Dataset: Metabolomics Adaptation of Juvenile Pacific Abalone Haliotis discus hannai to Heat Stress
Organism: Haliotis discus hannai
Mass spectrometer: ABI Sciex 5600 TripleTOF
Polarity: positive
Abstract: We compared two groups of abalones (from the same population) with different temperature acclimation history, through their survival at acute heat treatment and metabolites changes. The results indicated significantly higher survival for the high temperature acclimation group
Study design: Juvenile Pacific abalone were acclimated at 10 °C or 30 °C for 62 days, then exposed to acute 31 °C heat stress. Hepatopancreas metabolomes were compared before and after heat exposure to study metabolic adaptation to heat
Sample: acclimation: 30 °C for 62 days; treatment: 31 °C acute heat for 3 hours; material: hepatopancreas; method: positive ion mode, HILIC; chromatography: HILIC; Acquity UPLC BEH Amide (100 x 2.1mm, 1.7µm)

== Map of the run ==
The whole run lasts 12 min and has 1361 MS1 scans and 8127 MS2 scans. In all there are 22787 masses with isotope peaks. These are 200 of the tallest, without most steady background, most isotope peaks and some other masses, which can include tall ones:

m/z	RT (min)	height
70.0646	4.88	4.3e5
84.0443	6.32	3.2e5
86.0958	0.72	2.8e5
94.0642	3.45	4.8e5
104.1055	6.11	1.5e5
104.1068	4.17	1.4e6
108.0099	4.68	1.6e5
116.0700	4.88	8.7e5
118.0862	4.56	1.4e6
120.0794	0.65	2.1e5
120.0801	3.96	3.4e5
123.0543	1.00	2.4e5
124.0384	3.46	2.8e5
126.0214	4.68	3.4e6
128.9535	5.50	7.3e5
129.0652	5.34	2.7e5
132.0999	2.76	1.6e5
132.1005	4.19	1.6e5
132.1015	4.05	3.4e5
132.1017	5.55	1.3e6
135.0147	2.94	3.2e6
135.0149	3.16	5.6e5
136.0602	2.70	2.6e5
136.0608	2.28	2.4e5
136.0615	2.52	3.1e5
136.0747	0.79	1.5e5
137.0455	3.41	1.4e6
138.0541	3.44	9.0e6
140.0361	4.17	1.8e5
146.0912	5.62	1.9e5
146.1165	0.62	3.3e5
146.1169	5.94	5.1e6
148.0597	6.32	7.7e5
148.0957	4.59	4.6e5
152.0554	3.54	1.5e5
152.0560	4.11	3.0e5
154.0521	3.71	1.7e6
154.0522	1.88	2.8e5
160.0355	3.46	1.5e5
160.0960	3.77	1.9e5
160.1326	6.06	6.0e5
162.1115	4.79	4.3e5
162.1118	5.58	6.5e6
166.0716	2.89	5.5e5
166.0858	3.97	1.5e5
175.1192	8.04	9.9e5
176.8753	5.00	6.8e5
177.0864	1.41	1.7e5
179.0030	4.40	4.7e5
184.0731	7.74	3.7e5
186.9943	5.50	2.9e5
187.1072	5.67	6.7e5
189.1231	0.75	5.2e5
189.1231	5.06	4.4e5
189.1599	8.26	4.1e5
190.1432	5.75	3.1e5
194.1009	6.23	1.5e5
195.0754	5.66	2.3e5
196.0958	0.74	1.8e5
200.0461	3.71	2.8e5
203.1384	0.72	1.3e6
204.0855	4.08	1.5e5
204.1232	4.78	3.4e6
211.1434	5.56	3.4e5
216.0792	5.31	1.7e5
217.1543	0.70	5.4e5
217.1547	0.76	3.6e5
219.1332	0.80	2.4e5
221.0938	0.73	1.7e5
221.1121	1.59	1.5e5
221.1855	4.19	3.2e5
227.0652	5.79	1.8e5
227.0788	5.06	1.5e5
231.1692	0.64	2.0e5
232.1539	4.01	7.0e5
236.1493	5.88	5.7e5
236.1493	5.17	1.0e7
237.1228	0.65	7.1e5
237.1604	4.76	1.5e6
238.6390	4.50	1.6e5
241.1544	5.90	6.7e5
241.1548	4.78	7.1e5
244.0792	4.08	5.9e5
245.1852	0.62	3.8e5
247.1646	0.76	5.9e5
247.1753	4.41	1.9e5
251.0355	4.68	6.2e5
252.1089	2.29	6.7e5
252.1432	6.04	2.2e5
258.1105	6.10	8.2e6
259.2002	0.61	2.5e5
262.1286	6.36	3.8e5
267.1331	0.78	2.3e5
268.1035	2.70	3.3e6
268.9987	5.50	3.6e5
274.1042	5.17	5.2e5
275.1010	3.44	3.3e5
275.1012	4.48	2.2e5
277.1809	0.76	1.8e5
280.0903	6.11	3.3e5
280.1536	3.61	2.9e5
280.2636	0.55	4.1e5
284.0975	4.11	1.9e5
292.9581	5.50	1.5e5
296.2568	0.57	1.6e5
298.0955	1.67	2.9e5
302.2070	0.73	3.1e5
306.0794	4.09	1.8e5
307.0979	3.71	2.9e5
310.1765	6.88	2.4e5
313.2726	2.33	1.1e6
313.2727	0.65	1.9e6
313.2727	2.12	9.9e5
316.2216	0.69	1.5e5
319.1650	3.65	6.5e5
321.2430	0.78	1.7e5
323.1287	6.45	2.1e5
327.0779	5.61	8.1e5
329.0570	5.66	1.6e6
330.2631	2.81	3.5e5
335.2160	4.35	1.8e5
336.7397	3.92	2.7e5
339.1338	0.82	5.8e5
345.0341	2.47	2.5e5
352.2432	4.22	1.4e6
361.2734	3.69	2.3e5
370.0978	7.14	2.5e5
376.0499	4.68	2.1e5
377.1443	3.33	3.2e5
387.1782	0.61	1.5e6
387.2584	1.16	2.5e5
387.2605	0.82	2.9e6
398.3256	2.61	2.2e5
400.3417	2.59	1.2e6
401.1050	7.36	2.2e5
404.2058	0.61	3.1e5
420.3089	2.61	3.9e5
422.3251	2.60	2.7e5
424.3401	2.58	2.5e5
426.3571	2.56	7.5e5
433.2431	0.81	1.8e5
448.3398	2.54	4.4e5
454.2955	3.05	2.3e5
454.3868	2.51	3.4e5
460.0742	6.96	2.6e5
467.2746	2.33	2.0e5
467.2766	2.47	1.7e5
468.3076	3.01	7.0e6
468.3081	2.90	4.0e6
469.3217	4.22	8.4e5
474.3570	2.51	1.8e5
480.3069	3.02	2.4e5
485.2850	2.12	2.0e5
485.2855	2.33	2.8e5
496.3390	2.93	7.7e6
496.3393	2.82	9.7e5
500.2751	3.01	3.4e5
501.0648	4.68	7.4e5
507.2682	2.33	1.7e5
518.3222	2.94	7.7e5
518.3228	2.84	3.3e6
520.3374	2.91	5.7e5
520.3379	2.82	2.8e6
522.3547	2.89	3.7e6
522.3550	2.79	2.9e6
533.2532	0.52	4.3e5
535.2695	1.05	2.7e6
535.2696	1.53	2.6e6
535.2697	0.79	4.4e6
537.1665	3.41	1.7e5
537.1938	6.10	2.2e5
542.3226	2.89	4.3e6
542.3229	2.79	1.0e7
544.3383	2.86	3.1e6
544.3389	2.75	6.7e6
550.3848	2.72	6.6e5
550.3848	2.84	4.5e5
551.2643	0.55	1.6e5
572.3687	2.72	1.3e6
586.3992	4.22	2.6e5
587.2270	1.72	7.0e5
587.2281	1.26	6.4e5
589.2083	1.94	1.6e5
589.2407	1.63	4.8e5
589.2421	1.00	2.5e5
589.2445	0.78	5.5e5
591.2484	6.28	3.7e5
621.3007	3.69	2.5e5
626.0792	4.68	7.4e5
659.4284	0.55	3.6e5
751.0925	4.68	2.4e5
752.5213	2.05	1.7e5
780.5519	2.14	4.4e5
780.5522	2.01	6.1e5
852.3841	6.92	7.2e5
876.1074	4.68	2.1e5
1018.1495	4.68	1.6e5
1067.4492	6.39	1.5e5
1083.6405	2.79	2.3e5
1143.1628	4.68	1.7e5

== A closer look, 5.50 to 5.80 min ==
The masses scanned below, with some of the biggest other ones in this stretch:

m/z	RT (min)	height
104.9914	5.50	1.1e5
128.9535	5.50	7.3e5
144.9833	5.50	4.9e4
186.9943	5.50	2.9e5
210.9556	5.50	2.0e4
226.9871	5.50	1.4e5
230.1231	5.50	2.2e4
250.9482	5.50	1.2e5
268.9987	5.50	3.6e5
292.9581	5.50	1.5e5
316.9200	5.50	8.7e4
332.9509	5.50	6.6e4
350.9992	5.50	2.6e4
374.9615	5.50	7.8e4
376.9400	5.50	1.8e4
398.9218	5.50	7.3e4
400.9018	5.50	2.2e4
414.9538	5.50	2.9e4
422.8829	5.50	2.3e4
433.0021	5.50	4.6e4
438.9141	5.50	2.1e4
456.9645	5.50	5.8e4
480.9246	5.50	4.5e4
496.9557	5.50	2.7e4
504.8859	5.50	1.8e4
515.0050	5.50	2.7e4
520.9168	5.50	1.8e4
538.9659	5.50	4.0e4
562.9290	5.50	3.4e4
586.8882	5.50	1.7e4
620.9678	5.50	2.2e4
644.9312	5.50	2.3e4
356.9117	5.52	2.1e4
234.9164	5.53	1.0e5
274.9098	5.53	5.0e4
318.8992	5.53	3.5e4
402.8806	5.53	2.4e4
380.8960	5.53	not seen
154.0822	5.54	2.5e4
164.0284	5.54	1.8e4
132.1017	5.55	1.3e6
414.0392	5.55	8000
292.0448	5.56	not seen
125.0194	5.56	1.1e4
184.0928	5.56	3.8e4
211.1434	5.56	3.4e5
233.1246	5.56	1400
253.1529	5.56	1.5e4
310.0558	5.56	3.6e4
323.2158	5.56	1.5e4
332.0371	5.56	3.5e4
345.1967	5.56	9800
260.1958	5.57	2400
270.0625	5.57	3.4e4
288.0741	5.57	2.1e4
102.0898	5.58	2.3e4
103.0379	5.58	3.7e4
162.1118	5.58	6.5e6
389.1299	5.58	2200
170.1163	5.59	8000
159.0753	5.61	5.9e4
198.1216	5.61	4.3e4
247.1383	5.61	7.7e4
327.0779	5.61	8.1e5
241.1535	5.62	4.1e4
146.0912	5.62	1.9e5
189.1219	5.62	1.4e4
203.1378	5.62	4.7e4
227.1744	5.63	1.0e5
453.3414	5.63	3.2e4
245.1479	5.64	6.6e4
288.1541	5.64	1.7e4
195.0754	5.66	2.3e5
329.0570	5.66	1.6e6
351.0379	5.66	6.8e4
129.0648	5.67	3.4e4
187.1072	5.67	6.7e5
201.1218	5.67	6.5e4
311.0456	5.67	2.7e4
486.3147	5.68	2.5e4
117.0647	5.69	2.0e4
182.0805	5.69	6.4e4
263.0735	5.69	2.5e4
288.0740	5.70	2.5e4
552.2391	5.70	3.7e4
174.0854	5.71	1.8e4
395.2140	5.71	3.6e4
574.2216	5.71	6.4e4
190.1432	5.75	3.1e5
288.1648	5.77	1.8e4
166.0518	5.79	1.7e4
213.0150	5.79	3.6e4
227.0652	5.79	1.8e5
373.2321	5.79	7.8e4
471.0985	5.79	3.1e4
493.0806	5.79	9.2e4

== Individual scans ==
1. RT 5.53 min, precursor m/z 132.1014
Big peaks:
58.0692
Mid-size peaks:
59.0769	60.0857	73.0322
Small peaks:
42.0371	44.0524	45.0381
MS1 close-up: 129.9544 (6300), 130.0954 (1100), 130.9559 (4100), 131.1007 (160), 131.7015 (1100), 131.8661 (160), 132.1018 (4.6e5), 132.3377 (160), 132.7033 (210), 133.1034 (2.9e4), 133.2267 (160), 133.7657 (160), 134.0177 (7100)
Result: Tentative composition C6H14NO2+. May be an in-source fragment. Some main peaks are unassigned, so the spectrum may be mixed.

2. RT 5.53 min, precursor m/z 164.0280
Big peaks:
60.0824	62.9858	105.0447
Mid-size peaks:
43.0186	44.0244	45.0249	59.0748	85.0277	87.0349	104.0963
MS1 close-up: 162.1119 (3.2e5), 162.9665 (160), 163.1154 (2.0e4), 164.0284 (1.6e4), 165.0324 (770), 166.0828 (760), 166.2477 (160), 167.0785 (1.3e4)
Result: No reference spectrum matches. Formula: undetermined.

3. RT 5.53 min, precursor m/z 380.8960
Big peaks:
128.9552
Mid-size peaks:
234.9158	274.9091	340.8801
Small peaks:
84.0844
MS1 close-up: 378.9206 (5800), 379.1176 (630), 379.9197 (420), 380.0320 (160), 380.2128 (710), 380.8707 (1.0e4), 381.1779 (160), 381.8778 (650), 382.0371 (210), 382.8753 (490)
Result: Likely inorganic or metal-containing ion.

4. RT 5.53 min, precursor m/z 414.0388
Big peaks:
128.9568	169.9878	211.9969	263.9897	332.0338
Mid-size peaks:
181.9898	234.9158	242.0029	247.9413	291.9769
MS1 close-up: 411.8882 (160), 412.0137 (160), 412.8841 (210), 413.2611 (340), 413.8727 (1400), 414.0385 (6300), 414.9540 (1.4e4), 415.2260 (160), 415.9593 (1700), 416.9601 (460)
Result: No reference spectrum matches. Candidate ion formulas, none certain: C17H17ClNO7S+ 0.09.

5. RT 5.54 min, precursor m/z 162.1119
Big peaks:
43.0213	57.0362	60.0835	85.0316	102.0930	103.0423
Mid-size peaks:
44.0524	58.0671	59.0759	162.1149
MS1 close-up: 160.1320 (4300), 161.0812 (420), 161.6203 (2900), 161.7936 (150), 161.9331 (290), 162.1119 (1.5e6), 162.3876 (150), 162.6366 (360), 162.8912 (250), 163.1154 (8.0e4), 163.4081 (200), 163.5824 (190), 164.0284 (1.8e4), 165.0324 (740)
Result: Tentative composition C7H16NO3+. This spectrum alone may not be enough to confirm it. Some main peaks are unassigned, so the spectrum may be mixed.

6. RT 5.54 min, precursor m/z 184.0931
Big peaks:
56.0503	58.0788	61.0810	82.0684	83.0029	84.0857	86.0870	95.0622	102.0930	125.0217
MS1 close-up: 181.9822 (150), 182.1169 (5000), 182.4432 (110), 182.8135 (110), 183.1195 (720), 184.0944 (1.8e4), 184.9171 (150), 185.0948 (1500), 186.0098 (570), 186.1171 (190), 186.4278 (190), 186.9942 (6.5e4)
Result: Elutes with scan 5, and together they fit one molecule, C7H15NO3, as [M+H]+ there and [M+Na]+ here. Going by this scan only: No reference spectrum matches. Formula: undetermined. Precursor loses C3H9N to 125.0217. By mass alone: 95.0622 C5H7N2+, 56.0503 C3H6N+.

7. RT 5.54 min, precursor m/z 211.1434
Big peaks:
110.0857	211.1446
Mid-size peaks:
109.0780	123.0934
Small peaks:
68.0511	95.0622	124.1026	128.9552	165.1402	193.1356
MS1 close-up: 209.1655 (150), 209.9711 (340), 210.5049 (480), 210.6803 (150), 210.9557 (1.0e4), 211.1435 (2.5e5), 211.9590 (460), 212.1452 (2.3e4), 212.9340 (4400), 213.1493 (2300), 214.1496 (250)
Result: Ion C11H19N2O2+, likely [M+H]+ of C11H18N2O2; structure open.
Assigned peaks:
- 95.0622: C5H7N2+ (loss of C6H12O2)
- 109.0780: C6H9N2+ (loss of C5H10O2)
- 123.0934: C7H11N2+ (loss of C4H8O2)
- 193.1356: C11H17N2O+ (loss of H2O)
- 211.1446: C11H19N2O2+ (precursor)

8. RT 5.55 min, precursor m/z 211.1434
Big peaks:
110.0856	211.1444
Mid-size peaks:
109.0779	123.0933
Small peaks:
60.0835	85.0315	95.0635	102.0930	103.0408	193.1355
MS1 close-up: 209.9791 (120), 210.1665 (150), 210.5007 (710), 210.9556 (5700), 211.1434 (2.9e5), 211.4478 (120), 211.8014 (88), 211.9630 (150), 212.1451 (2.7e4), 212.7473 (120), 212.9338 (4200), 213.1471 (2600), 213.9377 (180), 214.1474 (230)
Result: Ion C11H19N2O2+, likely [M+H]+ of C11H18N2O2; structure open.
Assigned peaks:
- 102.0930: C5H12NO+ (loss of C6H7NO)
- 109.0779: C6H9N2+ (loss of C5H10O2)
- 123.0933: C7H11N2+ (loss of C4H8O2)
- 193.1355: C11H17N2O+ (loss of H2O)
- 211.1444: C11H19N2O2+ (precursor)

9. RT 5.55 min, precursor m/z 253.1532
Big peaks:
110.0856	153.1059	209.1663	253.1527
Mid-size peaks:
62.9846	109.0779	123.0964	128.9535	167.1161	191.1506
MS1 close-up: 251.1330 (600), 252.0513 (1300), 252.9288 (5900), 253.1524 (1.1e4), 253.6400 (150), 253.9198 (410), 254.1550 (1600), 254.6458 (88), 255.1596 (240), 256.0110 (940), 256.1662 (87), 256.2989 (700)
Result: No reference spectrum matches. Formula: undetermined. Precursor loses CO2 to 209.1663.

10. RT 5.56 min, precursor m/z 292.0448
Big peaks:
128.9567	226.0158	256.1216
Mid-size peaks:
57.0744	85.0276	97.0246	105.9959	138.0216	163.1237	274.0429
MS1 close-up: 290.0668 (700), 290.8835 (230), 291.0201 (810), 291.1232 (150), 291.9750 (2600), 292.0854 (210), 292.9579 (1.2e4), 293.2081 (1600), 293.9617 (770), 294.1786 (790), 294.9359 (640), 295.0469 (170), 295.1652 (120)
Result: Tentative composition C8H15NNaO7S+. This ion alone may not settle the call.

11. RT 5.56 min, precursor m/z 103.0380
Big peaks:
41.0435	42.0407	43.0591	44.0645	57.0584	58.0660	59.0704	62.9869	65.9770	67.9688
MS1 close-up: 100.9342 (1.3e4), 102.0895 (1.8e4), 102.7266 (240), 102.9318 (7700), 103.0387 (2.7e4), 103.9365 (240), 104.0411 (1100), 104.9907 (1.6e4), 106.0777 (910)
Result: Ion C4H7O3+, likely [M+H]+ of C4H6O3; structure open. Some main peaks are unassigned, so the spectrum may be mixed.

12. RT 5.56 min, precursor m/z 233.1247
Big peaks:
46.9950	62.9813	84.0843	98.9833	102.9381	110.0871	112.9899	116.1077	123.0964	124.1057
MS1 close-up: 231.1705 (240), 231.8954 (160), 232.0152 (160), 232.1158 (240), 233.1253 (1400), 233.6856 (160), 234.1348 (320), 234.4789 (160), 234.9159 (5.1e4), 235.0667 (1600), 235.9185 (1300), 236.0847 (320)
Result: Appears at about the same time as scan 7, and the two masses fit one molecule, C11H18N2O2, as [M+H]+ there and [M+Na]+ here. So this ion is probably C11H18N2NaO2+.

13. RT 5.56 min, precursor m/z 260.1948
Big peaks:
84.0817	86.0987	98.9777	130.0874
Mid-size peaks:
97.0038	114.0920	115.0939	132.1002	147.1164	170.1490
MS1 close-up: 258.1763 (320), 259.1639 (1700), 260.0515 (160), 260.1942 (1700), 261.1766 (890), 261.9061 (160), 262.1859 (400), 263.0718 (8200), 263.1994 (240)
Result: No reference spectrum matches. Formula: undetermined.

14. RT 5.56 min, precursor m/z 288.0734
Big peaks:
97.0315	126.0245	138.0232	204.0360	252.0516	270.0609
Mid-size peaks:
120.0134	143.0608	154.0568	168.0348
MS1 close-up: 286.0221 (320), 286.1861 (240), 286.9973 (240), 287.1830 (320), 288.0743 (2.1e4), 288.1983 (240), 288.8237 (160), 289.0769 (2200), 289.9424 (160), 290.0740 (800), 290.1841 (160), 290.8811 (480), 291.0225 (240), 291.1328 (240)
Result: Ion C8H18NO8S+, likely [M+H]+ of C8H17NO8S; structure open. Class: Organic sulfonic acids and derivatives.
Assigned peaks:
- 120.0134: C3H6NO2S+ (loss of C5H12O6)
- 126.0245: C2H8NO3S+ (loss of C6H10O5)
- 138.0232: C3H8NO3S+ (loss of C5H10O5)
- 168.0348: C4H10NO4S+ (loss of C4H8O4)
- 204.0360: C7H10NO4S+
Possible structures for C8H17NO8S [M+H]+ (probability):
- O=C(CNCCS(=O)(=O)O)C(O)C(O)C(O)CO (48%)
- something else (52%)

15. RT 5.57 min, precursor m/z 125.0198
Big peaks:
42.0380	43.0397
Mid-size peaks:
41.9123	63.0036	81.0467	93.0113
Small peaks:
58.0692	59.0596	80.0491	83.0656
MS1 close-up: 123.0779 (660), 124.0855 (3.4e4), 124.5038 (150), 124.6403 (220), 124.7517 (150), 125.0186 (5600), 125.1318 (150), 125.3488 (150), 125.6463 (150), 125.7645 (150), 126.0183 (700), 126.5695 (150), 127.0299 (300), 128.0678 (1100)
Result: Appears at about the same time as scan 11, and the two masses fit one molecule, C4H6O3, as [M+H]+ there and [M+Na]+ here. The ion is then C4H6NaO3+.

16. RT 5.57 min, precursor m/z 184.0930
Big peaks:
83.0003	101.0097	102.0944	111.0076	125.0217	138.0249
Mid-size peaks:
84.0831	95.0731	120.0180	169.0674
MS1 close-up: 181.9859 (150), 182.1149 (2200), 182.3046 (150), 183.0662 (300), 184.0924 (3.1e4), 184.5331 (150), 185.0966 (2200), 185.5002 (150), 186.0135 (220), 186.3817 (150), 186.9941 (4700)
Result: Elutes with scan 5, and the two masses fit one molecule, C7H15NO3, as [M+H]+ there and [M+Na]+ here. Going by this scan only: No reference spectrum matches. Formula: undetermined. Precursor loses C3H9N to 125.0217. By mass alone: 84.0831 C5H10N+.

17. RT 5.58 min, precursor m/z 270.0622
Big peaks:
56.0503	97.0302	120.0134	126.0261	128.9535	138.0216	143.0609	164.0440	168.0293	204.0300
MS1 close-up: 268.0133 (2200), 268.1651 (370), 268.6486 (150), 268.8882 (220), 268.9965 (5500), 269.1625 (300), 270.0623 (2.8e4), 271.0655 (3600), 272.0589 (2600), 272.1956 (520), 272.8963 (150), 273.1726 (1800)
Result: Appears at about the same time as scan 14, and the two masses fit one molecule, C8H17NO8S, as [M+H]+ there and [M+H-H2O]+ here. The ion is then C8H16NO7S+.
Assigned peaks:
- 56.0503: C3H6N+
- 97.0302: C5H5O2+
- 120.0134: C3H6NO2S+ (loss of C5H10O5)
- 138.0216: C3H8NO3S+ (loss of C5H8O4)
- 168.0293: C7H6NO4+

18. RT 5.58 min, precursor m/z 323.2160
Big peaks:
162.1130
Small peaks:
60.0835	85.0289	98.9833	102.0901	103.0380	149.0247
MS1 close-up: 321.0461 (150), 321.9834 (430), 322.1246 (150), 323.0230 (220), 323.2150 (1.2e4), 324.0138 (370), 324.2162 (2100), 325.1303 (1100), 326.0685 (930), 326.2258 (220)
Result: Elutes with scan 5, and together they fit one molecule, C7H15NO3, as [M+H]+ there and [2M+H]+ here. The ion is then C14H31N2O6+.
Assigned peaks:
- 162.1130: C7H16NO3+ (loss of C7H15NO3)

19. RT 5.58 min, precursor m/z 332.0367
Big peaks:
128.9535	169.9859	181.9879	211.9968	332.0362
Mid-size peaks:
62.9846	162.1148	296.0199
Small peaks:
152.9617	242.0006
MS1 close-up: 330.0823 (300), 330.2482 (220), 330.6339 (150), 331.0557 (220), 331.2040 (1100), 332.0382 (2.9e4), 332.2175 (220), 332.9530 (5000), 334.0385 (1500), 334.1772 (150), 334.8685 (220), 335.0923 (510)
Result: Comes out with scan 14, and together they fit one molecule, C8H17NO8S, as [M+H]+ there and [M+2Na-H]+ here. Going by this scan only: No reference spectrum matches. Formula: undetermined. Precursor loses 2 H2O to 296.0199, C6H10O5 to 169.9859.

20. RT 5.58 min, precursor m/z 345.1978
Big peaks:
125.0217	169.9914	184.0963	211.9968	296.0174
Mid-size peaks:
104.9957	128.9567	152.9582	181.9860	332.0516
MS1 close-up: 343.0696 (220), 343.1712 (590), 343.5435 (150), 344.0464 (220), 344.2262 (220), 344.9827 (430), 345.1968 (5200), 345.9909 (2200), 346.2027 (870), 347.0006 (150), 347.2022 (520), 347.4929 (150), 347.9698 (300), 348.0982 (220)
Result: Elutes with scan 5, and the two masses fit one molecule, C7H15NO3, as [M+H]+ there and [2M+Na]+ here. That would make the ion C14H30N2NaO6+.
Assigned peaks:
- 184.0963: C7H15NNaO3+ (loss of C7H15NO3)

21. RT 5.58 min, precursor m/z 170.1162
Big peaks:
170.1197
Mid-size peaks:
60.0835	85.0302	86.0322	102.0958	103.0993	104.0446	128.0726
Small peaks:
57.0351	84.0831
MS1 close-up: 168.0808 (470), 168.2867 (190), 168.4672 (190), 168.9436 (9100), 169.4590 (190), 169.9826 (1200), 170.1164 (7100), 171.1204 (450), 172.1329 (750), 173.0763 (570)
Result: Tentative composition C9H16NO2+.

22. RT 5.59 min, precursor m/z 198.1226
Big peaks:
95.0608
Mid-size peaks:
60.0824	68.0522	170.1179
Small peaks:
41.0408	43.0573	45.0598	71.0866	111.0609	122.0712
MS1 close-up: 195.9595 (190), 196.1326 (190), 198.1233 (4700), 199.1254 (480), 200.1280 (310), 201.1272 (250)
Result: [M+H]+ of C9H15N3O2; best candidate, uncertain: Hercynine, C[N+](C)(C)C(Cc1cnc[nH]1)C(=O)[O-]. This spectrum alone may not be enough to confirm it.
Assigned peaks:
- 60.0824: C3H10N+ (loss of C6H6N2O2)
- 95.0608: C5H7N2+ (loss of C4H9NO2)
Possible structures for C9H15N3O2 [M+H]+ (probability):
- Hercynine, C[N+](C)(C)C(Cc1cnc[nH]1)C(=O)[O-] (50%)
- something else (50%)

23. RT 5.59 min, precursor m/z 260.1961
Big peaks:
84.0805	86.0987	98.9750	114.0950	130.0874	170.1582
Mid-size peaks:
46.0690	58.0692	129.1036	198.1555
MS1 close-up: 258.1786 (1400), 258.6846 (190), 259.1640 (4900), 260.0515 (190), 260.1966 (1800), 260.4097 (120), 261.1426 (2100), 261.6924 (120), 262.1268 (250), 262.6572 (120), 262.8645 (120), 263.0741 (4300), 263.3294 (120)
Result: Tentative composition C12H26N3O3+. This spectrum alone may not be enough to confirm it. Some main peaks are unassigned, so the spectrum may be mixed.

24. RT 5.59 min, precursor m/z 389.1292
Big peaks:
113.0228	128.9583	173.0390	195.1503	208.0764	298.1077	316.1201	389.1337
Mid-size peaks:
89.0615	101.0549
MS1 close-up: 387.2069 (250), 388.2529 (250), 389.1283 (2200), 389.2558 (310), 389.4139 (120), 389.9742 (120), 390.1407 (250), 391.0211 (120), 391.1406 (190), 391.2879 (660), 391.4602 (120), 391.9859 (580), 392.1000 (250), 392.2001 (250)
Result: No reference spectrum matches. Formula: undetermined. By mass alone: 89.0615 C4H9O2+.

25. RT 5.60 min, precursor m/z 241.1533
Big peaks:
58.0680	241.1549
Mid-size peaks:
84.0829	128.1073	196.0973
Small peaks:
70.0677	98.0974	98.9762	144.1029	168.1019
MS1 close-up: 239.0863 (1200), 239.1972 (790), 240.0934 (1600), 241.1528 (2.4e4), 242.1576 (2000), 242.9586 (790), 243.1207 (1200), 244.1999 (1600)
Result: The ion is C12H21N2O3+. Class: Carboxylic acids and derivatives.
Assigned peaks:
- 84.0829: C5H10N+ (loss of C7H11NO3)
- 98.0974: C6H12N+ (loss of C6H9NO3)
- 128.1073: C7H14NO+ (loss of C5H7NO2)
- 144.1029: C7H14NO2+ (loss of C5H7NO)
- 168.1019: C9H14NO2+ (loss of C3H7NO)
- 196.0973: C10H14NO3+ (loss of C2H7N)
- 241.1549: C12H21N2O3+ (precursor)

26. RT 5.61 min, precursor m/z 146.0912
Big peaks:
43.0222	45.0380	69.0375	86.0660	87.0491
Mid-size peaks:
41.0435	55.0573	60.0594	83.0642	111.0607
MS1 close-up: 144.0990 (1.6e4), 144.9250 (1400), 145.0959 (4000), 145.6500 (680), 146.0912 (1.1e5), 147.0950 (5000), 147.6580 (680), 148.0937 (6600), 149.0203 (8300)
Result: [M+H]+ of C5H11N3O2; best candidate, uncertain: 4-guanidinobutanoic acid, NC(N)=NCCCC(=O)O. Some main peaks are unassigned, so the spectrum may be mixed.

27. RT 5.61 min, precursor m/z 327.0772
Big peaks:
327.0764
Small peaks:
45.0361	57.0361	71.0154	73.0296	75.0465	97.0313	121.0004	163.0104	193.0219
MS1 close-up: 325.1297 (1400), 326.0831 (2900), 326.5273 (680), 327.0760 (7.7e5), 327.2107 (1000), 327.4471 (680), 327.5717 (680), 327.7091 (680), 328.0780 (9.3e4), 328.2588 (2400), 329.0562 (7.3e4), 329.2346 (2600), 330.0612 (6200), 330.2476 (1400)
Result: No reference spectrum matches. Formula: undetermined. By mass alone: 73.0296 C3H5O2+.

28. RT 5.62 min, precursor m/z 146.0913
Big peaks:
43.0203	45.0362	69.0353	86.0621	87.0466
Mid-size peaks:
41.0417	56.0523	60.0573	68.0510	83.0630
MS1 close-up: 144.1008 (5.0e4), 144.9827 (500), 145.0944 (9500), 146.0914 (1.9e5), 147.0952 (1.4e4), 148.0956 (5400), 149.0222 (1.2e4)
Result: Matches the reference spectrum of 4-guanidinobutanoic acid. Formula C5H11N3O2, ion [M+H]+, structure N=C(N)NCCCC(=O)O. Class: Carboxylic acids and derivatives.
Assigned peaks:
- 68.0510: C4H6N+ (loss of CH6N2O2)
- 69.0353: C4H5O+ (loss of CH7N3O)
- 86.0621: C4H8NO+ (loss of CH4N2O)

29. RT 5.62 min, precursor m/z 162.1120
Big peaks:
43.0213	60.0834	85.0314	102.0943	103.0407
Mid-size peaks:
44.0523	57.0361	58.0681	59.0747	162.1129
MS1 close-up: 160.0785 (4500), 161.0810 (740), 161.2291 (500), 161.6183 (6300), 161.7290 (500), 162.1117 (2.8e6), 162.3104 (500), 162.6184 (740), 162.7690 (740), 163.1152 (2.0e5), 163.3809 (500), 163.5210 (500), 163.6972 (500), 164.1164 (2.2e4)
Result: Tentative composition C7H16NO3+. This spectrum alone may not be enough to confirm it. Some main peaks are unassigned, so the spectrum may be mixed.

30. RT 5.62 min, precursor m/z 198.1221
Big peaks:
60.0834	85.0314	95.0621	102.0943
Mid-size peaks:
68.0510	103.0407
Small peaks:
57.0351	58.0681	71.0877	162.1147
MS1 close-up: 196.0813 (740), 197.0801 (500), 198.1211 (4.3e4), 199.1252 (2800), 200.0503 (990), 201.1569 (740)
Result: Tentative composition C9H16N3O2+. This spectrum alone may not be enough to confirm it.
Assigned peaks:
- 68.0510: C4H6N+ (loss of C5H10N2O2)
- 95.0621: C5H7N2+ (loss of C4H9NO2)
Possible structures for C9H15N3O2 [M+H]+ (probability):
- Hercynine, C[N+](C)(C)C(Cc1cnc[nH]1)C(=O)[O-] (42%)
- something else (58%)

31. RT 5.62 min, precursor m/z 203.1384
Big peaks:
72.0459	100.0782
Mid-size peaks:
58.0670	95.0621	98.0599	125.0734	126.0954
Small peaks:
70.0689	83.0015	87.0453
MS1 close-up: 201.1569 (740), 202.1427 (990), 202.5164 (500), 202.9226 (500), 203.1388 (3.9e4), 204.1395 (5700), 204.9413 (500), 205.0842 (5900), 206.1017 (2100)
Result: The ion is C9H19N2O3+. Some main peaks are unassigned, so the spectrum may be mixed.

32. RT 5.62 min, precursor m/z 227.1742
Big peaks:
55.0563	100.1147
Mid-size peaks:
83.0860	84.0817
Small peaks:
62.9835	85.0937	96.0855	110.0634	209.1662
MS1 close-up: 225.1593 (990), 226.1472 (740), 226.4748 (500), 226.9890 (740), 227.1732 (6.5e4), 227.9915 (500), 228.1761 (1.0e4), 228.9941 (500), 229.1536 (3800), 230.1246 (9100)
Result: Tentative composition C12H23N2O2+. This spectrum alone may not be enough to confirm it. Some main peaks are unassigned, so the spectrum may be mixed.

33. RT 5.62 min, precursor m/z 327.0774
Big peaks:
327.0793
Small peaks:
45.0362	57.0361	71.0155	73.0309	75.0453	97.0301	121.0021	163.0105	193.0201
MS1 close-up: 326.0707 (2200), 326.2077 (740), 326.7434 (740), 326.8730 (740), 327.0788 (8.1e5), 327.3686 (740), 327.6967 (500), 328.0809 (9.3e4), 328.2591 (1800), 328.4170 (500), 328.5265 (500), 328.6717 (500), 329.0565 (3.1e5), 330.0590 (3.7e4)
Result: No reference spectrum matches. Formula: undetermined. By mass alone: 75.0453 C3H7O2+.

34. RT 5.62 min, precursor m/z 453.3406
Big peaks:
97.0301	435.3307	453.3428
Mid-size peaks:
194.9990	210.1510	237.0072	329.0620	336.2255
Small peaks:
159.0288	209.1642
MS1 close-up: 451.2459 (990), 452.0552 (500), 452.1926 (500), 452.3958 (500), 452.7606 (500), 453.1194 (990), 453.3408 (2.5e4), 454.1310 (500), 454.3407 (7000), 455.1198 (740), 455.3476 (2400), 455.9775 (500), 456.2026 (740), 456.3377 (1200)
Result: Tentative composition C24H45N4O4+. This spectrum alone may not be enough to confirm it.
Assigned peaks:
- 97.0301: C5H5O2+
- 210.1510: C12H20NO2+
- 453.3428: C24H45N4O4+ (precursor)
Possible structures for C24H44N4O4 [M+H]+ (probability):
- O=C1CCCCC(=O)NCCCCCCNC(=O)CCCCC(=O)NCCCCCCN1 (24%)
- something else (76%)

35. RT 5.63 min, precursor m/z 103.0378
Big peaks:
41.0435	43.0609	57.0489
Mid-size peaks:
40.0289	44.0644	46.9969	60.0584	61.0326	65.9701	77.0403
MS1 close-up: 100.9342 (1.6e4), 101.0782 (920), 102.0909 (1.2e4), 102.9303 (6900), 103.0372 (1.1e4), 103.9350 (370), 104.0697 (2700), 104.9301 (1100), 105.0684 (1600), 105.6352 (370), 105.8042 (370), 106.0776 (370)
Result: Tentative composition C4H7O3+. This scan alone may not settle the call. Some main peaks are unassigned, so the spectrum may be mixed.

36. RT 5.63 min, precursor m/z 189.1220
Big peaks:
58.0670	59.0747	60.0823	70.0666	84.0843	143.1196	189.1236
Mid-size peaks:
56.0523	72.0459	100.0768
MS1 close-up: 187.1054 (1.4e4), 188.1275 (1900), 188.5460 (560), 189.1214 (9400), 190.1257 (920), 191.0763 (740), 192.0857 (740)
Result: Tentative composition C8H17N2O3+.
Assigned peaks:
- 58.0670: C3H8N+ (loss of C5H9NO3)
- 60.0823: C3H10N+ (loss of C5H7NO3)
- 70.0666: C4H8N+ (loss of C4H9NO3)
- 72.0459: C3H6NO+ (loss of C5H11NO2)
- 100.0768: C5H10NO+ (loss of C3H7NO2)
- 143.1196: C7H15N2O+ (loss of CH2O2)
- 189.1236: C8H17N2O3+ (precursor)

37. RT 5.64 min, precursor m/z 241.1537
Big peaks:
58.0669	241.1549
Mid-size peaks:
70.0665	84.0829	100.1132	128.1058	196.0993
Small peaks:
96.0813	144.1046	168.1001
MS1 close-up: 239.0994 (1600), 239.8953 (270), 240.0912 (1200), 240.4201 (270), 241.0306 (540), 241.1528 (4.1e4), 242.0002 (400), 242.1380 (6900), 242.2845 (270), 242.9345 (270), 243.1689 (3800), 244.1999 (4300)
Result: The ion is C12H21N2O3+. Class: Carboxylic acids and derivatives.
Assigned peaks:
- 58.0669: C3H8N+ (loss of C9H13NO3)
- 70.0665: C4H8N+ (loss of C8H13NO3)
- 84.0829: C5H10N+ (loss of C7H11NO3)
- 96.0813: C6H10N+ (loss of C6H11NO3)
- 100.1132: C6H14N+ (loss of C6H7NO3)
- 144.1046: C7H14NO2+ (loss of C5H7NO)
- 196.0993: C10H14NO3+ (loss of C2H7N)
- 241.1549: C12H21N2O3+ (precursor)

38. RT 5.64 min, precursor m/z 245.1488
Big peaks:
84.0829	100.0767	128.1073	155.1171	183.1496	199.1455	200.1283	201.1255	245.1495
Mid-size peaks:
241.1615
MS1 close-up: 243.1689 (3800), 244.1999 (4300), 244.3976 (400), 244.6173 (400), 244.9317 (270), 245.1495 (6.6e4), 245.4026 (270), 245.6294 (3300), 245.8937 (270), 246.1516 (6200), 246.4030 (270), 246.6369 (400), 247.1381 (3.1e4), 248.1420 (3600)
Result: Ion C11H21N2O4+, likely [M+H]+ of C11H20N2O4; structure open. Class: Carboxylic acids and derivatives.
Assigned peaks:
- 84.0829: C5H10N+ (loss of C6H11NO4)
- 100.0767: C5H10NO+ (loss of C6H11NO3)
- 128.1073: C7H14NO+ (loss of C4H7NO3)
- 183.1496: C10H19N2O+ (loss of CH2O3)
- 199.1455: C10H19N2O2+ (loss of CH2O2)
- 200.1283: C10H18NO3+ (loss of CH3NO)
- 201.1255: C9H17N2O3+ (loss of C2H4O)
- 245.1495: C11H21N2O4+ (precursor)

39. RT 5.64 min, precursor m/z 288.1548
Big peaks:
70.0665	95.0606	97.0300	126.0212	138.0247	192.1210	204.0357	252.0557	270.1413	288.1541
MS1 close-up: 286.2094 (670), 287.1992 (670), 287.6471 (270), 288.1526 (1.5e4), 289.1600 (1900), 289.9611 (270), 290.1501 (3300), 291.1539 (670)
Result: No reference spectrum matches. Formula: undetermined. By mass alone: 70.0665 C4H8N+.

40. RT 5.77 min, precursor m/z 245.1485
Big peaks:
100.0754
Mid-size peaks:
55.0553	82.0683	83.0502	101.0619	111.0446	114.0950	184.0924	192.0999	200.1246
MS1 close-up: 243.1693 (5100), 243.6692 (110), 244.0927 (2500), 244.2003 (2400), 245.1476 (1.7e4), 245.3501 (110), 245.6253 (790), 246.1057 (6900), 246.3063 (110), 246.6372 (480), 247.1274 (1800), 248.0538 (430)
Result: The ion is C11H21N2O4+. May be an in-source fragment.
Assigned peaks:
- 55.0553: C4H7+ (loss of C7H14N2O4)
- 83.0502: C5H7O+ (loss of C6H14N2O3)
- 100.0754: C5H10NO+ (loss of C6H11NO3)
- 101.0619: C5H9O2+ (loss of C6H12N2O2)
- 111.0446: C6H7O2+ (loss of C5H14N2O2)

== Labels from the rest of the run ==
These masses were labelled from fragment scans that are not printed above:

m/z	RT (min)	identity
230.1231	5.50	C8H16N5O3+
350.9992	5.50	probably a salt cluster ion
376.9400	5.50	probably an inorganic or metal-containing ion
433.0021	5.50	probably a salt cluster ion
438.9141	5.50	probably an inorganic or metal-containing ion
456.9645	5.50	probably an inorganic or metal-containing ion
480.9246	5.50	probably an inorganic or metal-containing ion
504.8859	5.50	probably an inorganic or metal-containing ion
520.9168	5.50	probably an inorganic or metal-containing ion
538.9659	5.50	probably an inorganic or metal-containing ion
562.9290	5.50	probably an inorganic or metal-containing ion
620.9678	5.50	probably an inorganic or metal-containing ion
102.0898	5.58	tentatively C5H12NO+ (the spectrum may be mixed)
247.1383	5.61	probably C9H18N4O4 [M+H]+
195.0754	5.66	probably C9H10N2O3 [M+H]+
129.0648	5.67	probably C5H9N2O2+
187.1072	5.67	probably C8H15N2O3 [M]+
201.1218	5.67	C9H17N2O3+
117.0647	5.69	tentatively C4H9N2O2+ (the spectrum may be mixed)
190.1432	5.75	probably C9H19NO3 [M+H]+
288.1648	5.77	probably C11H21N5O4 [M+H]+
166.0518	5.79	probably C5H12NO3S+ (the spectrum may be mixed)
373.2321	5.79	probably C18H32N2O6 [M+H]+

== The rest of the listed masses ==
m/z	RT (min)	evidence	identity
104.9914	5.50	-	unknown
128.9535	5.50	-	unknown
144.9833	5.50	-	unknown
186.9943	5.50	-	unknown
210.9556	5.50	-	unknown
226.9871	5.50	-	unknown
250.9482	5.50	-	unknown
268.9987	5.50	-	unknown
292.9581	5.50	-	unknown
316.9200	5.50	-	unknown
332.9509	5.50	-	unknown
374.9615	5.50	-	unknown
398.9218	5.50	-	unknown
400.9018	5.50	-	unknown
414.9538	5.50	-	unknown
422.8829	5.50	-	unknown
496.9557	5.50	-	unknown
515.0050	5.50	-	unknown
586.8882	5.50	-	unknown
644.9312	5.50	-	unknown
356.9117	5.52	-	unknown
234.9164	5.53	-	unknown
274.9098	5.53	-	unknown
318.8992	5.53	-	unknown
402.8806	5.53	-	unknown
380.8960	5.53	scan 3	probably an inorganic or metal-containing ion (not in the survey scan, so doubtful)
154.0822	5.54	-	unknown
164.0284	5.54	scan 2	unknown
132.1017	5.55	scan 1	tentatively C6H14NO2+ (the spectrum may be mixed)
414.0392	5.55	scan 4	unknown
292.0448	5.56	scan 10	tentatively C8H15NNaO7S+ (not in the survey scan, so doubtful)
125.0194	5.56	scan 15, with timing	probably [M+Na]+ of the molecule that gives 103.0379 (C4H6O3)
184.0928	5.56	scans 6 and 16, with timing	probably [M+Na]+ of the molecule that gives 162.1118 (tentatively C7H15NO3)
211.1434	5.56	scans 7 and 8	probably C11H18N2O2 [M+H]+
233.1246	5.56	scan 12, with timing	probably [M+Na]+ of the molecule that gives 211.1434 (C11H18N2O2)
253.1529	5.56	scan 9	unknown
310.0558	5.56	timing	probably [M+Na]+ of the molecule that gives 288.0741 (C8H17NO8S)
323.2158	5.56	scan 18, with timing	probably [2M+H]+ of the molecule that gives 162.1118 (tentatively C7H15NO3)
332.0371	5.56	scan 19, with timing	probably [M+2Na-H]+ of the molecule that gives 288.0741 (C8H17NO8S)
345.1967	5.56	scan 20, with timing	probably [2M+Na]+ of the molecule that gives 162.1118 (tentatively C7H15NO3)
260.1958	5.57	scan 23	tentatively C12H26N3O3+ (the spectrum may be mixed)
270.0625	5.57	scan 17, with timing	probably [M+H-H2O]+ of the molecule that gives 288.0741 (C8H17NO8S)
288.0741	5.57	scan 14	probably C8H17NO8S [M+H]+
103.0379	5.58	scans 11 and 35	probably C4H6O3 [M+H]+ (the spectrum may be mixed)
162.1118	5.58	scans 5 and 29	tentatively C7H16NO3+ (the spectrum may be mixed), which with 184.0928, 323.2158 and 345.1967 fits [M+H]+ of C7H15NO3
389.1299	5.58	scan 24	unknown
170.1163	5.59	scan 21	tentatively C9H16NO2+
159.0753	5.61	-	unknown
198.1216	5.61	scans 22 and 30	tentatively Hercynine, C9H15N3O2 [M+H]+
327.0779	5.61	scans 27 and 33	unknown
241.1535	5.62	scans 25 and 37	C12H21N2O3+
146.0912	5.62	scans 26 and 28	putatively 4-guanidinobutanoic acid, C5H11N3O2 [M+H]+
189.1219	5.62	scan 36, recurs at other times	tentatively C8H17N2O3+ (perhaps background, or a peak's tail)
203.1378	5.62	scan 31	probably C9H19N2O3+ (the spectrum may be mixed)
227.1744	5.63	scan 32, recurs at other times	tentatively C12H23N2O2+ (the spectrum may be mixed) (perhaps background, or a peak's tail)
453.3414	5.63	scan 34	tentatively C24H45N4O4+
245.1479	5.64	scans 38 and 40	probably C11H20N2O4 [M+H]+
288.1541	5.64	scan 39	unknown
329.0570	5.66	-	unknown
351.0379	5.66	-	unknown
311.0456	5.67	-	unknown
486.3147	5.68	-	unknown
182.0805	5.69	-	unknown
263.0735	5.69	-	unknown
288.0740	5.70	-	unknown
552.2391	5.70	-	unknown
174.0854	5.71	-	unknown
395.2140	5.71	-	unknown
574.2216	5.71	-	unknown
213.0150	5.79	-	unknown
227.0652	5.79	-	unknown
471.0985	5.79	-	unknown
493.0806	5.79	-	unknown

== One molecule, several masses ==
- At 5.56 min, 2 masses probably come from one molecule, C11H18N2O2: 211.1434 [M+H]+ and 233.1246 [M+Na]+.
- At 5.57 min, 4 masses probably come from one molecule, C8H17NO8S: 288.0741 [M+H]+, 310.0558 [M+Na]+, 270.0625 [M+H-H2O]+ and 332.0371 [M+2Na-H]+.
- At 5.58 min, 2 masses probably come from one molecule, C4H6O3: 103.0379 [M+H]+ and 125.0194 [M+Na]+.
- At 5.58 min, 4 masses probably come from one molecule, C7H15NO3: 162.1118 [M+H]+, 184.0928 [M+Na]+, 323.2158 [2M+H]+ and 345.1967 [2M+Na]+.